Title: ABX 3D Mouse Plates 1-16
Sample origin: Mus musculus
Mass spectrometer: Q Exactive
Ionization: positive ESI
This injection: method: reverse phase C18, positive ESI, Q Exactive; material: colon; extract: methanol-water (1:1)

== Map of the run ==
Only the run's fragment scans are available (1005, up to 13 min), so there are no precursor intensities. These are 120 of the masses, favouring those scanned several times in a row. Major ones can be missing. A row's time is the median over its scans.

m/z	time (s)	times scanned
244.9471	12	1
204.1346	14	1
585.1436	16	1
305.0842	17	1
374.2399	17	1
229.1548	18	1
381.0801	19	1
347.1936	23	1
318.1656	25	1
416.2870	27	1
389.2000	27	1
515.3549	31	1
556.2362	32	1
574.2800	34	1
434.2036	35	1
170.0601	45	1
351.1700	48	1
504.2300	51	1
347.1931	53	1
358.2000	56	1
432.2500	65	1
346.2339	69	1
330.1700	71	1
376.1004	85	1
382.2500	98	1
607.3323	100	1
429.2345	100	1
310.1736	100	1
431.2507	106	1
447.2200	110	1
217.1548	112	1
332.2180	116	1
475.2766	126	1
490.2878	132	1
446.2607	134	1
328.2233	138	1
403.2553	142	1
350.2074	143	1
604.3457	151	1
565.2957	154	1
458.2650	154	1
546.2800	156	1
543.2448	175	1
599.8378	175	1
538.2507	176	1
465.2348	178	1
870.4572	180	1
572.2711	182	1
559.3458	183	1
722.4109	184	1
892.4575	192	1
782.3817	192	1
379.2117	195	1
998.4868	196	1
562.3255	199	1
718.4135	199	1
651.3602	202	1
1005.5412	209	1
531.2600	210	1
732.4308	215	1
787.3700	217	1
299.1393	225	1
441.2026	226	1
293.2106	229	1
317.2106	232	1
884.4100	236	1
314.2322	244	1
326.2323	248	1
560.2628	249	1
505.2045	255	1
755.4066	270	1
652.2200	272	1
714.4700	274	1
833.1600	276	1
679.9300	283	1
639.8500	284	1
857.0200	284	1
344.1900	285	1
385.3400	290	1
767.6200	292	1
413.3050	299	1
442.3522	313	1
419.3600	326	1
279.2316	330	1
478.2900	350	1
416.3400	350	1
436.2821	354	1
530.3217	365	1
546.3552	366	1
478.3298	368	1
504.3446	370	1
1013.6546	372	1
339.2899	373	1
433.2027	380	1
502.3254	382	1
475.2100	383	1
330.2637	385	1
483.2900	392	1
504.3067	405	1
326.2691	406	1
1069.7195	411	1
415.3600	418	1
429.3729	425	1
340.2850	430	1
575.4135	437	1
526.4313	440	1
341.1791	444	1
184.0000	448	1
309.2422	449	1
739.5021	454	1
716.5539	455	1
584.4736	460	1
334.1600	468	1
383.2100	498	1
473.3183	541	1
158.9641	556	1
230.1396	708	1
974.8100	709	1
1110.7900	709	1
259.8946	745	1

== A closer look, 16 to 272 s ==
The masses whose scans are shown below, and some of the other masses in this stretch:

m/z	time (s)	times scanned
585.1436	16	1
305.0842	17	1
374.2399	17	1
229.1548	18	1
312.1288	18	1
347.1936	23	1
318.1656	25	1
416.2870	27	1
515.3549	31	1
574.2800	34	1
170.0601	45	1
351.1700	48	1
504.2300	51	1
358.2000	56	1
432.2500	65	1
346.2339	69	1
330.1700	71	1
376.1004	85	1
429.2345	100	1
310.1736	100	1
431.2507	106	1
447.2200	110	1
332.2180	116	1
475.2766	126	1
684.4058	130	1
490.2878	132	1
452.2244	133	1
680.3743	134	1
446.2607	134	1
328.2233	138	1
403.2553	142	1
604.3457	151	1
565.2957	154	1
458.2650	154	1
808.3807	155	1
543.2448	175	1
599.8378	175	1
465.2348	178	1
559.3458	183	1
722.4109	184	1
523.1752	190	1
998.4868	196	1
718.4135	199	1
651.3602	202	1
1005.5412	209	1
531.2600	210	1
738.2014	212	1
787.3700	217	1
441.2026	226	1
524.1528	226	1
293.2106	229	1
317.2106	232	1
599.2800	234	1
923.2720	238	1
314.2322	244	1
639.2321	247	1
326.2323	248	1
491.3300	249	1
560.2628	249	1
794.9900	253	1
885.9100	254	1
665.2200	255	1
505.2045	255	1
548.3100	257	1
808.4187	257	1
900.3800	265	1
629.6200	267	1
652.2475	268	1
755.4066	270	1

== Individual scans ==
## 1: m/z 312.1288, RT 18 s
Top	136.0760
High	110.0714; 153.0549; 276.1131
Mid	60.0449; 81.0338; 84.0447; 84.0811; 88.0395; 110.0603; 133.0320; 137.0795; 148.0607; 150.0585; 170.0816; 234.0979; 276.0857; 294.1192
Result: Ion formula probably C11H22NO9+. Another ion of the same compound would help confirm this.
Fragment ions:
  60.0449 = C2H6NO+
  81.0338 = C5H5O+
  84.0447 = C4H6NO+
  84.0811 = C5H10N+
  88.0395 = C3H6NO2+
  110.0603 = C6H8NO+
  136.0760 = C8H10NO+
  148.0607 = C5H10NO4+
  153.0549 = C8H9O3+
  170.0816 = C8H12NO3+
  234.0979 = C9H16NO6+
  294.1192 = C11H20NO8+

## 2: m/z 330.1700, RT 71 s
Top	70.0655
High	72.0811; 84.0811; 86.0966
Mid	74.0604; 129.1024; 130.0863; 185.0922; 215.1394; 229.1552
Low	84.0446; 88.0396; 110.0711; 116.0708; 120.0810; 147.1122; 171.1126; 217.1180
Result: Fragments with one fitting formula: 130.0863 C6H12NO2+, 129.1024 C6H13N2O+, 120.0810 C8H10N+, 116.0708 C5H10NO2+, 88.0396 C3H6NO2+, 86.0966 C5H12N+, 84.0811 C5H10N+, 84.0446 C4H6NO+, 74.0604 C3H8NO+, 72.0811 C4H10N+, 70.0655 C4H8N+. Commonly read as 86.0966 (leucine or isoleucine immonium), 84.0811 (lysine or pipecolate immonium), 70.0655 (proline immonium), though other structures fit.

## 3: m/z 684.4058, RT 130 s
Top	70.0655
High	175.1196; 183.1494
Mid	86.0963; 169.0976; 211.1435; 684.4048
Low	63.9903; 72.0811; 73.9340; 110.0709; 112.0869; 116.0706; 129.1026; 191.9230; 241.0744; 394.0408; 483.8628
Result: C30H54N9O9+; most likely C30H53N9O9 as [M+H]+. No structure assigned. Likely class: Polypeptides.
Fragment ions:
  70.0655 = C4H8N+
  72.0811 = C4H10N+
  86.0963 = C5H12N+
  110.0709 = C5H8N3+
  112.0869 = C5H10N3+
  116.0706 = C5H10NO2+
  129.1026 = C6H13N2O+
  169.0976 = C8H13N2O2+
  175.1196 = C6H15N4O2+
  183.1494 = C10H19N2O+
  211.1435 = C11H19N2O2+
  684.4048 = precursor

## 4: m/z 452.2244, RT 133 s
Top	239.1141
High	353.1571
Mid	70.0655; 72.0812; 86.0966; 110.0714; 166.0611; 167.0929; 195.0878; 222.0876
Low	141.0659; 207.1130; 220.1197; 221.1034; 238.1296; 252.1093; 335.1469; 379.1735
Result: Fragments with one fitting formula: 167.0929 C7H11N4O+, 141.0659 C6H9N2O2+, 110.0714 C5H8N3+, 86.0966 C5H12N+, 72.0812 C4H10N+, 70.0655 C4H8N+. Commonly read as 110.0714 (histidine immonium), 86.0966 (leucine or isoleucine immonium), though other structures fit.

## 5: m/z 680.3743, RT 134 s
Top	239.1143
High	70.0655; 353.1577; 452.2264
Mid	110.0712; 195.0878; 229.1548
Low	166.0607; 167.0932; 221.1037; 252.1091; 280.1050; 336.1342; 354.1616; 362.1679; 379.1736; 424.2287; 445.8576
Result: C30H50N9O9+; most likely C30H49N9O9 as [M+H]+. No structure assigned.
Fragment ions:
  70.0655 = C4H8N+
  110.0712 = C5H8N3+
  166.0607 = C7H8N3O2+
  167.0932 = C7H11N4O+
  195.0878 = C8H11N4O2+
  221.1037 = C10H13N4O2+
  229.1548 = C11H21N2O3+
  239.1143 = C10H15N4O3+
  336.1342 = C19H18N3O3+
  353.1577 = C14H21N6O5+
  379.1736 = C16H23N6O5+

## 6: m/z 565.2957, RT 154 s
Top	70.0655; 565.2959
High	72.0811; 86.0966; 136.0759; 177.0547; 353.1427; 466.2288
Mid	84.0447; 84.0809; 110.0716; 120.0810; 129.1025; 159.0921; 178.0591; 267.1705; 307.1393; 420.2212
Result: C26H41N6O8+; most likely C26H40N6O8 as [M+H]+. No structure assigned. This scan alone may not settle the call.
Ranked candidates for C26H40N6O8 [M+H]+:
  CC(C)CC(N)C(=O)NC(C(=O)NC(C)C(=O)NC(Cc1ccccc1)C(=O)NC(CC(N)=O)C(=O)O)C(C)O (in silico), p=12%
  not listed, p=88%
Fragment ions:
  70.0655 = C4H8N+
  72.0811 = C4H10N+
  84.0447 = C4H6NO+
  84.0809 = C5H10N+
  86.0966 = C5H12N+
  110.0716 = C5H8N3+
  120.0810 = C8H10N+
  129.1025 = C6H13N2O+
  136.0759 = C8H10NO+
  159.0921 = C10H11N2+
  177.0547 = C10H9O3+
  267.1705 = C14H23N2O3+
  353.1427 = C10H21N6O8+
  420.2212 = C17H32N4O8+•
  466.2288 = C21H32N5O7+
  565.2959 = precursor

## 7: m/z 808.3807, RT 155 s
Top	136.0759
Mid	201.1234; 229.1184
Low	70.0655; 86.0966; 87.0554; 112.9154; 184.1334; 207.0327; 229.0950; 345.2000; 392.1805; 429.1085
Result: Fragments with one fitting formula: 136.0759 C8H10NO+, 86.0966 C5H12N+, 70.0655 C4H8N+. Commonly read as 136.0759 (tyrosine immonium), though other structures fit.

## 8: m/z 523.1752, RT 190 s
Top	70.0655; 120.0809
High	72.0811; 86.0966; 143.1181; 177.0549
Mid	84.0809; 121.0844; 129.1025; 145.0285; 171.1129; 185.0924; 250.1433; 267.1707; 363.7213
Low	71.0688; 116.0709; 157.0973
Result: C24H31N2O9S+; most likely C24H30N2O9S as [M+H]+. No structure assigned. Likely class: Cinnamic acids and derivatives. This scan alone may not settle the call.
Ranked candidates for C24H30N2O9S [M+H]+:
  COc1cc(CCC(=O)NCCCCNC(=O)C=Cc2ccc(OS(=O)(=O)O)c(OC)c2)ccc1O (in silico), p=15%
  not listed, p=85%
Fragment ions:
  70.0655 = C4H8N+
  72.0811 = C4H10N+
  84.0809 = C5H10N+
  86.0966 = C5H12N+
  116.0709 = C5H10NO2+
  120.0809 = C8H10N+
  129.1025 = C6H13N2O+
  143.1181 = C7H15N2O+
  145.0285 = C9H5O2+
  157.0973 = C7H13N2O2+
  171.1129 = C8H15N2O2+
  177.0549 = C10H9O3+
  185.0924 = C8H13N2O3+
  250.1433 = C14H20NO3+
  267.1707 = C14H23N2O3+

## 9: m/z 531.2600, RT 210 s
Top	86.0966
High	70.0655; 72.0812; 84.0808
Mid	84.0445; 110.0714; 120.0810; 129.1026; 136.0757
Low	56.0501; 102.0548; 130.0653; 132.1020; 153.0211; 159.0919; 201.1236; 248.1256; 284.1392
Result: Fragments with one fitting formula: 159.0919 C10H11N2+, 136.0757 C8H10NO+, 129.1026 C6H13N2O+, 120.0810 C8H10N+, 110.0714 C5H8N3+, 102.0548 C4H8NO2+, 86.0966 C5H12N+, 84.0808 C5H10N+, 84.0445 C4H6NO+, 72.0812 C4H10N+, 70.0655 C4H8N+, 56.0501 C3H6N+. Commonly read as 120.0810 (phenylalanine immonium), 110.0714 (histidine immonium), 86.0966 (leucine or isoleucine immonium), though other structures fit.

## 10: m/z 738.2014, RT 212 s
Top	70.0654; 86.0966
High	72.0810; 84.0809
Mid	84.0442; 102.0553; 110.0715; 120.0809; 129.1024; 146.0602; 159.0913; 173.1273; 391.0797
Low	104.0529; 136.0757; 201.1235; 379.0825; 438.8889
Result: Fragments with one fitting formula: 159.0913 C10H11N2+, 136.0757 C8H10NO+, 129.1024 C6H13N2O+, 120.0809 C8H10N+, 110.0715 C5H8N3+, 102.0553 C4H8NO2+, 86.0966 C5H12N+, 84.0809 C5H10N+, 84.0442 C4H6NO+, 72.0810 C4H10N+, 70.0654 C4H8N+. Commonly read as 120.0809 (phenylalanine immonium), 110.0715 (histidine immonium), 86.0966 (leucine or isoleucine immonium), though other structures fit.

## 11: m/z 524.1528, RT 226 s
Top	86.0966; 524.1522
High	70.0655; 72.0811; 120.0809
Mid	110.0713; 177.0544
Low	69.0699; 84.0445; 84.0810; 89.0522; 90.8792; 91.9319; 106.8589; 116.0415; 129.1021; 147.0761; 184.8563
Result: Fragments with one fitting formula: 147.0761 C5H11N2O3+, 120.0809 C8H10N+, 110.0713 C5H8N3+, 86.0966 C5H12N+, 84.0810 C5H10N+, 84.0445 C4H6NO+, 72.0811 C4H10N+, 70.0655 C4H8N+, 69.0699 C5H9+. Commonly read as 120.0809 (phenylalanine immonium), 110.0713 (histidine immonium), 86.0966 (leucine or isoleucine immonium), though other structures fit.

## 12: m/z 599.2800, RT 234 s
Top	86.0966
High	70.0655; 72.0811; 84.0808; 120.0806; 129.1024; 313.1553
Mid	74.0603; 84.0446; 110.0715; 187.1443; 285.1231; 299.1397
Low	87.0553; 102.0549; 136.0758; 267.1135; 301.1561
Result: Fragments with one fitting formula: 136.0758 C8H10NO+, 129.1024 C6H13N2O+, 120.0806 C8H10N+, 110.0715 C5H8N3+, 102.0549 C4H8NO2+, 87.0553 C3H7N2O+, 86.0966 C5H12N+, 84.0808 C5H10N+, 84.0446 C4H6NO+, 74.0603 C3H8NO+, 72.0811 C4H10N+, 70.0655 C4H8N+. Commonly read as 120.0806 (phenylalanine immonium), 110.0715 (histidine immonium), 86.0966 (leucine or isoleucine immonium), though other structures fit. Ranked ion formulas (unconfirmed): C28H43N2O12+ 0.12.

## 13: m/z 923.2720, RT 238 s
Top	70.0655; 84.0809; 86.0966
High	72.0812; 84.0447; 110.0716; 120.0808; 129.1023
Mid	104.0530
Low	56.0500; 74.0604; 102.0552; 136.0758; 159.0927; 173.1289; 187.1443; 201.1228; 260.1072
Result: Fragments with one fitting formula: 173.1289 C8H17N2O2+, 136.0758 C8H10NO+, 129.1023 C6H13N2O+, 120.0808 C8H10N+, 110.0716 C5H8N3+, 102.0552 C4H8NO2+, 86.0966 C5H12N+, 84.0809 C5H10N+, 84.0447 C4H6NO+, 74.0604 C3H8NO+, 72.0812 C4H10N+, 70.0655 C4H8N+, 56.0500 C3H6N+. Commonly read as 120.0808 (phenylalanine immonium), 110.0716 (histidine immonium), 86.0966 (leucine or isoleucine immonium), though other structures fit.

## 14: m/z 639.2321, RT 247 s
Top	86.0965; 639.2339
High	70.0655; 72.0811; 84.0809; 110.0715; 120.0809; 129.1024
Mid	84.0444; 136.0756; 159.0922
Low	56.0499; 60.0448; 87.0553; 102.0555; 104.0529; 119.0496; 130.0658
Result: Fragments with one fitting formula: 159.0922 C10H11N2+, 130.0658 C9H8N+, 129.1024 C6H13N2O+, 120.0809 C8H10N+, 110.0715 C5H8N3+, 102.0555 C4H8NO2+, 87.0553 C3H7N2O+, 86.0965 C5H12N+, 84.0809 C5H10N+, 84.0444 C4H6NO+, 72.0811 C4H10N+, 70.0655 C4H8N+, 60.0448 C2H6NO+, 56.0499 C3H6N+. Commonly read as 120.0809 (phenylalanine immonium), 110.0715 (histidine immonium), 86.0965 (leucine or isoleucine immonium), though other structures fit.

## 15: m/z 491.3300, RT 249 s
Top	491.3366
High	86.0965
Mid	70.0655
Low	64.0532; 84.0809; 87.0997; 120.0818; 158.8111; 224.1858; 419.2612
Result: Fragments with one fitting formula: 86.0965 C5H12N+, 84.0809 C5H10N+, 70.0655 C4H8N+. Commonly read as 86.0965 (leucine or isoleucine immonium), 84.0809 (lysine or pipecolate immonium), 70.0655 (proline immonium), though other structures fit.

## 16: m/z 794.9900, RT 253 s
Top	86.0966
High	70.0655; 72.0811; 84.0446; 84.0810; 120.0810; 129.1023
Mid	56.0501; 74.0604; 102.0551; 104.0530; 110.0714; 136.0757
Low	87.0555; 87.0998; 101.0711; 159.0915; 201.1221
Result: Fragments with one fitting formula: 136.0757 C8H10NO+, 129.1023 C6H13N2O+, 120.0810 C8H10N+, 110.0714 C5H8N3+, 102.0551 C4H8NO2+, 101.0711 C4H9N2O+, 87.0555 C3H7N2O+, 86.0966 C5H12N+, 84.0810 C5H10N+, 84.0446 C4H6NO+, 74.0604 C3H8NO+, 72.0811 C4H10N+, 70.0655 C4H8N+, 56.0501 C3H6N+. Commonly read as 136.0757 (tyrosine immonium), 120.0810 (phenylalanine immonium), 110.0714 (histidine immonium), though other structures fit.

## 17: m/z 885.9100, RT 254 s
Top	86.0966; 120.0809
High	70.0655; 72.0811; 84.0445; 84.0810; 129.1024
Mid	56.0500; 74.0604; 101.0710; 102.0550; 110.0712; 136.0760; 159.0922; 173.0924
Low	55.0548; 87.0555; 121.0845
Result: Fragments with one fitting formula: 173.0924 C7H13N2O3+, 159.0922 C10H11N2+, 136.0760 C8H10NO+, 129.1024 C6H13N2O+, 120.0809 C8H10N+, 110.0712 C5H8N3+, 102.0550 C4H8NO2+, 101.0710 C4H9N2O+, 87.0555 C3H7N2O+, 86.0966 C5H12N+, 84.0810 C5H10N+, 84.0445 C4H6NO+, 74.0604 C3H8NO+, 72.0811 C4H10N+, 70.0655 C4H8N+, 56.0500 C3H6N+, 55.0548 C4H7+. Commonly read as 136.0760 (tyrosine immonium), 120.0809 (phenylalanine immonium), 110.0712 (histidine immonium), though other structures fit.

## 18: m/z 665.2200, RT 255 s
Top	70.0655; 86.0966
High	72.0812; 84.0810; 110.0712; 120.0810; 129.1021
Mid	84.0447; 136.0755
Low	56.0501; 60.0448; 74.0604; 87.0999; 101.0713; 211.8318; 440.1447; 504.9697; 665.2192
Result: Fragments with one fitting formula: 120.0810 C8H10N+, 110.0712 C5H8N3+, 101.0713 C4H9N2O+, 86.0966 C5H12N+, 84.0810 C5H10N+, 84.0447 C4H6NO+, 74.0604 C3H8NO+, 72.0812 C4H10N+, 70.0655 C4H8N+, 60.0448 C2H6NO+, 56.0501 C3H6N+. Commonly read as 120.0810 (phenylalanine immonium), 110.0712 (histidine immonium), 86.0966 (leucine or isoleucine immonium), though other structures fit.

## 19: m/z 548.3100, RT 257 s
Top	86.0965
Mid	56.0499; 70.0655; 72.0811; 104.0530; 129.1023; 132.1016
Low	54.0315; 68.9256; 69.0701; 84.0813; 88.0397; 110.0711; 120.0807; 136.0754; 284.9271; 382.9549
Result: Fragments with one fitting formula: 129.1023 C6H13N2O+, 120.0807 C8H10N+, 110.0711 C5H8N3+, 86.0965 C5H12N+, 84.0813 C5H10N+, 72.0811 C4H10N+, 70.0655 C4H8N+, 56.0499 C3H6N+. Commonly read as 86.0965 (leucine or isoleucine immonium), 70.0655 (proline immonium), though other structures fit. Ranked ion formulas (unconfirmed): C30H43N3NaO5+ 0.12.

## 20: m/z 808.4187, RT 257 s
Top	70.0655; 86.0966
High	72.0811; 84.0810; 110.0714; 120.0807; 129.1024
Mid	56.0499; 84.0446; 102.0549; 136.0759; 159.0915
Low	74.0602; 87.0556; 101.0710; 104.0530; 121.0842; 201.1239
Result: Fragments with one fitting formula: 159.0915 C10H11N2+, 136.0759 C8H10NO+, 129.1024 C6H13N2O+, 120.0807 C8H10N+, 110.0714 C5H8N3+, 102.0549 C4H8NO2+, 101.0710 C4H9N2O+, 86.0966 C5H12N+, 84.0810 C5H10N+, 84.0446 C4H6NO+, 74.0602 C3H8NO+, 72.0811 C4H10N+, 70.0655 C4H8N+, 56.0499 C3H6N+. Commonly read as 136.0759 (tyrosine immonium), 120.0807 (phenylalanine immonium), 110.0714 (histidine immonium), though other structures fit.

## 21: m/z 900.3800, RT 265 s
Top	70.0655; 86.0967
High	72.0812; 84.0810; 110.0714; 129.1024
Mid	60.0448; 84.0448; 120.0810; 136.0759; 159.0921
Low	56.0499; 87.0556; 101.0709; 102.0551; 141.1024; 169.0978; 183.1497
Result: Fragments with one fitting formula: 159.0921 C10H11N2+, 141.1024 C7H13N2O+, 136.0759 C8H10NO+, 129.1024 C6H13N2O+, 120.0810 C8H10N+, 110.0714 C5H8N3+, 102.0551 C4H8NO2+, 101.0709 C4H9N2O+, 87.0556 C3H7N2O+, 86.0967 C5H12N+, 84.0810 C5H10N+, 84.0448 C4H6NO+, 72.0812 C4H10N+, 70.0655 C4H8N+, 60.0448 C2H6NO+, 56.0499 C3H6N+. Commonly read as 136.0759 (tyrosine immonium), 120.0810 (phenylalanine immonium), 110.0714 (histidine immonium), though other structures fit.

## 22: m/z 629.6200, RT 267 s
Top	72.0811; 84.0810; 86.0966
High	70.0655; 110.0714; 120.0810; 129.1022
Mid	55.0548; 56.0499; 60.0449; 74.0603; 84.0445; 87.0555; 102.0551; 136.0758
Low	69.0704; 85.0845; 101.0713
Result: Fragments with one fitting formula: 136.0758 C8H10NO+, 129.1022 C6H13N2O+, 120.0810 C8H10N+, 110.0714 C5H8N3+, 102.0551 C4H8NO2+, 101.0713 C4H9N2O+, 87.0555 C3H7N2O+, 86.0966 C5H12N+, 84.0810 C5H10N+, 84.0445 C4H6NO+, 74.0603 C3H8NO+, 72.0811 C4H10N+, 70.0655 C4H8N+, 60.0449 C2H6NO+, 56.0499 C3H6N+, 55.0548 C4H7+. Commonly read as 136.0758 (tyrosine immonium), 120.0810 (phenylalanine immonium), 110.0714 (histidine immonium), though other structures fit. Ranked ion formulas (unconfirmed): C38H81N2O4+ 0.19.

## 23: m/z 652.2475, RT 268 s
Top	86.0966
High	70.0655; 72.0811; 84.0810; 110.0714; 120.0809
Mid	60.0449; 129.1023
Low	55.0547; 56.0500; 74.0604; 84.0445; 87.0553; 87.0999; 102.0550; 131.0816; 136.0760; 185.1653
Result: Fragments with one fitting formula: 136.0760 C8H10NO+, 131.0816 C5H11N2O2+, 129.1023 C6H13N2O+, 120.0809 C8H10N+, 110.0714 C5H8N3+, 102.0550 C4H8NO2+, 87.0553 C3H7N2O+, 86.0966 C5H12N+, 84.0810 C5H10N+, 84.0445 C4H6NO+, 74.0604 C3H8NO+, 72.0811 C4H10N+, 70.0655 C4H8N+, 60.0449 C2H6NO+, 56.0500 C3H6N+, 55.0547 C4H7+. Commonly read as 120.0809 (phenylalanine immonium), 110.0714 (histidine immonium), 86.0966 (leucine or isoleucine immonium), though other structures fit.

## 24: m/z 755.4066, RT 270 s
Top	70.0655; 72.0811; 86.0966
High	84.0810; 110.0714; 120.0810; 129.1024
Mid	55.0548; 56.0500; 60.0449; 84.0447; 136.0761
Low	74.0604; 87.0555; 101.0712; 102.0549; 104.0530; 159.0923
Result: Fragments with one fitting formula: 159.0923 C10H11N2+, 136.0761 C8H10NO+, 129.1024 C6H13N2O+, 120.0810 C8H10N+, 110.0714 C5H8N3+, 102.0549 C4H8NO2+, 101.0712 C4H9N2O+, 87.0555 C3H7N2O+, 86.0966 C5H12N+, 84.0810 C5H10N+, 84.0447 C4H6NO+, 74.0604 C3H8NO+, 72.0811 C4H10N+, 70.0655 C4H8N+, 60.0449 C2H6NO+, 56.0500 C3H6N+, 55.0548 C4H7+. Commonly read as 136.0761 (tyrosine immonium), 120.0810 (phenylalanine immonium), 110.0714 (histidine immonium), though other structures fit.

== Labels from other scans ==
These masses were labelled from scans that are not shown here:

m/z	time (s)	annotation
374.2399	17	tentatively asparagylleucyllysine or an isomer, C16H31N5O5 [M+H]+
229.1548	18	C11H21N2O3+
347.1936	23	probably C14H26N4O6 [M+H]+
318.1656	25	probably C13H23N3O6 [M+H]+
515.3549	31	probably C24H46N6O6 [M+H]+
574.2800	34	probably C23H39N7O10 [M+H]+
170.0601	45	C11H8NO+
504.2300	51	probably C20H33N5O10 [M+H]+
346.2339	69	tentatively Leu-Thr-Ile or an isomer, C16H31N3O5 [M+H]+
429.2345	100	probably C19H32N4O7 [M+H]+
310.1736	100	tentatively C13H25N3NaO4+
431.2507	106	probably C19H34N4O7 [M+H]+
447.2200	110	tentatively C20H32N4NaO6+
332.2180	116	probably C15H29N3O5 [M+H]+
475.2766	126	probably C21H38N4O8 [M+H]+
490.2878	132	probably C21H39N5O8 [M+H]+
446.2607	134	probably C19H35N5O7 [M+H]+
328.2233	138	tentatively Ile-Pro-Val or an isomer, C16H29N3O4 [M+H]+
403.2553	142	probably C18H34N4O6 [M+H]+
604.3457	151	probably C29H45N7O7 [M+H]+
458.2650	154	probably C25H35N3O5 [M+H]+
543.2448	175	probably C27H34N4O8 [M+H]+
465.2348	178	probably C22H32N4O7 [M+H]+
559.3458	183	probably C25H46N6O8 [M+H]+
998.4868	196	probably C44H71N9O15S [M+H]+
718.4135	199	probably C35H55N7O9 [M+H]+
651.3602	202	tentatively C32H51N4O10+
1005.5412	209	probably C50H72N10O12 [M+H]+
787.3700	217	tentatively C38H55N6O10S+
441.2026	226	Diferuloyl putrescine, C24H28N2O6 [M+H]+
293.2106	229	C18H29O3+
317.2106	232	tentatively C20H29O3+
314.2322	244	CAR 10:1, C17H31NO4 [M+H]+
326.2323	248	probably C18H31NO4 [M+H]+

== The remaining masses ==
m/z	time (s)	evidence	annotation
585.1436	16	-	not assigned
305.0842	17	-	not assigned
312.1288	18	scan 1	tentatively C11H22NO9+
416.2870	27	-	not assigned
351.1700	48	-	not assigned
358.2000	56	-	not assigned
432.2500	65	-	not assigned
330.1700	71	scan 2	not assigned
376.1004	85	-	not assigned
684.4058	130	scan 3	probably C30H53N9O9 [M+H]+
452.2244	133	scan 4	not assigned
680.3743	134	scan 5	probably C30H49N9O9 [M+H]+
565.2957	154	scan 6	probably C26H40N6O8 [M+H]+
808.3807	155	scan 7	not assigned
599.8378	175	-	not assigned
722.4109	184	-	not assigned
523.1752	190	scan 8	probably C24H30N2O9S [M+H]+
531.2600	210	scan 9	not assigned
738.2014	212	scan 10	not assigned
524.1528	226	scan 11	not assigned
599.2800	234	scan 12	not assigned
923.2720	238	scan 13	not assigned
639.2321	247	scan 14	not assigned
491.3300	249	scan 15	not assigned
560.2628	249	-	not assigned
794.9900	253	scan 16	not assigned
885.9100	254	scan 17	not assigned
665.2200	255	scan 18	not assigned
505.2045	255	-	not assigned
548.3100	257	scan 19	not assigned
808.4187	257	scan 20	not assigned
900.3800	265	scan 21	not assigned
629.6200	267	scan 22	not assigned
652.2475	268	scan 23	not assigned
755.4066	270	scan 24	not assigned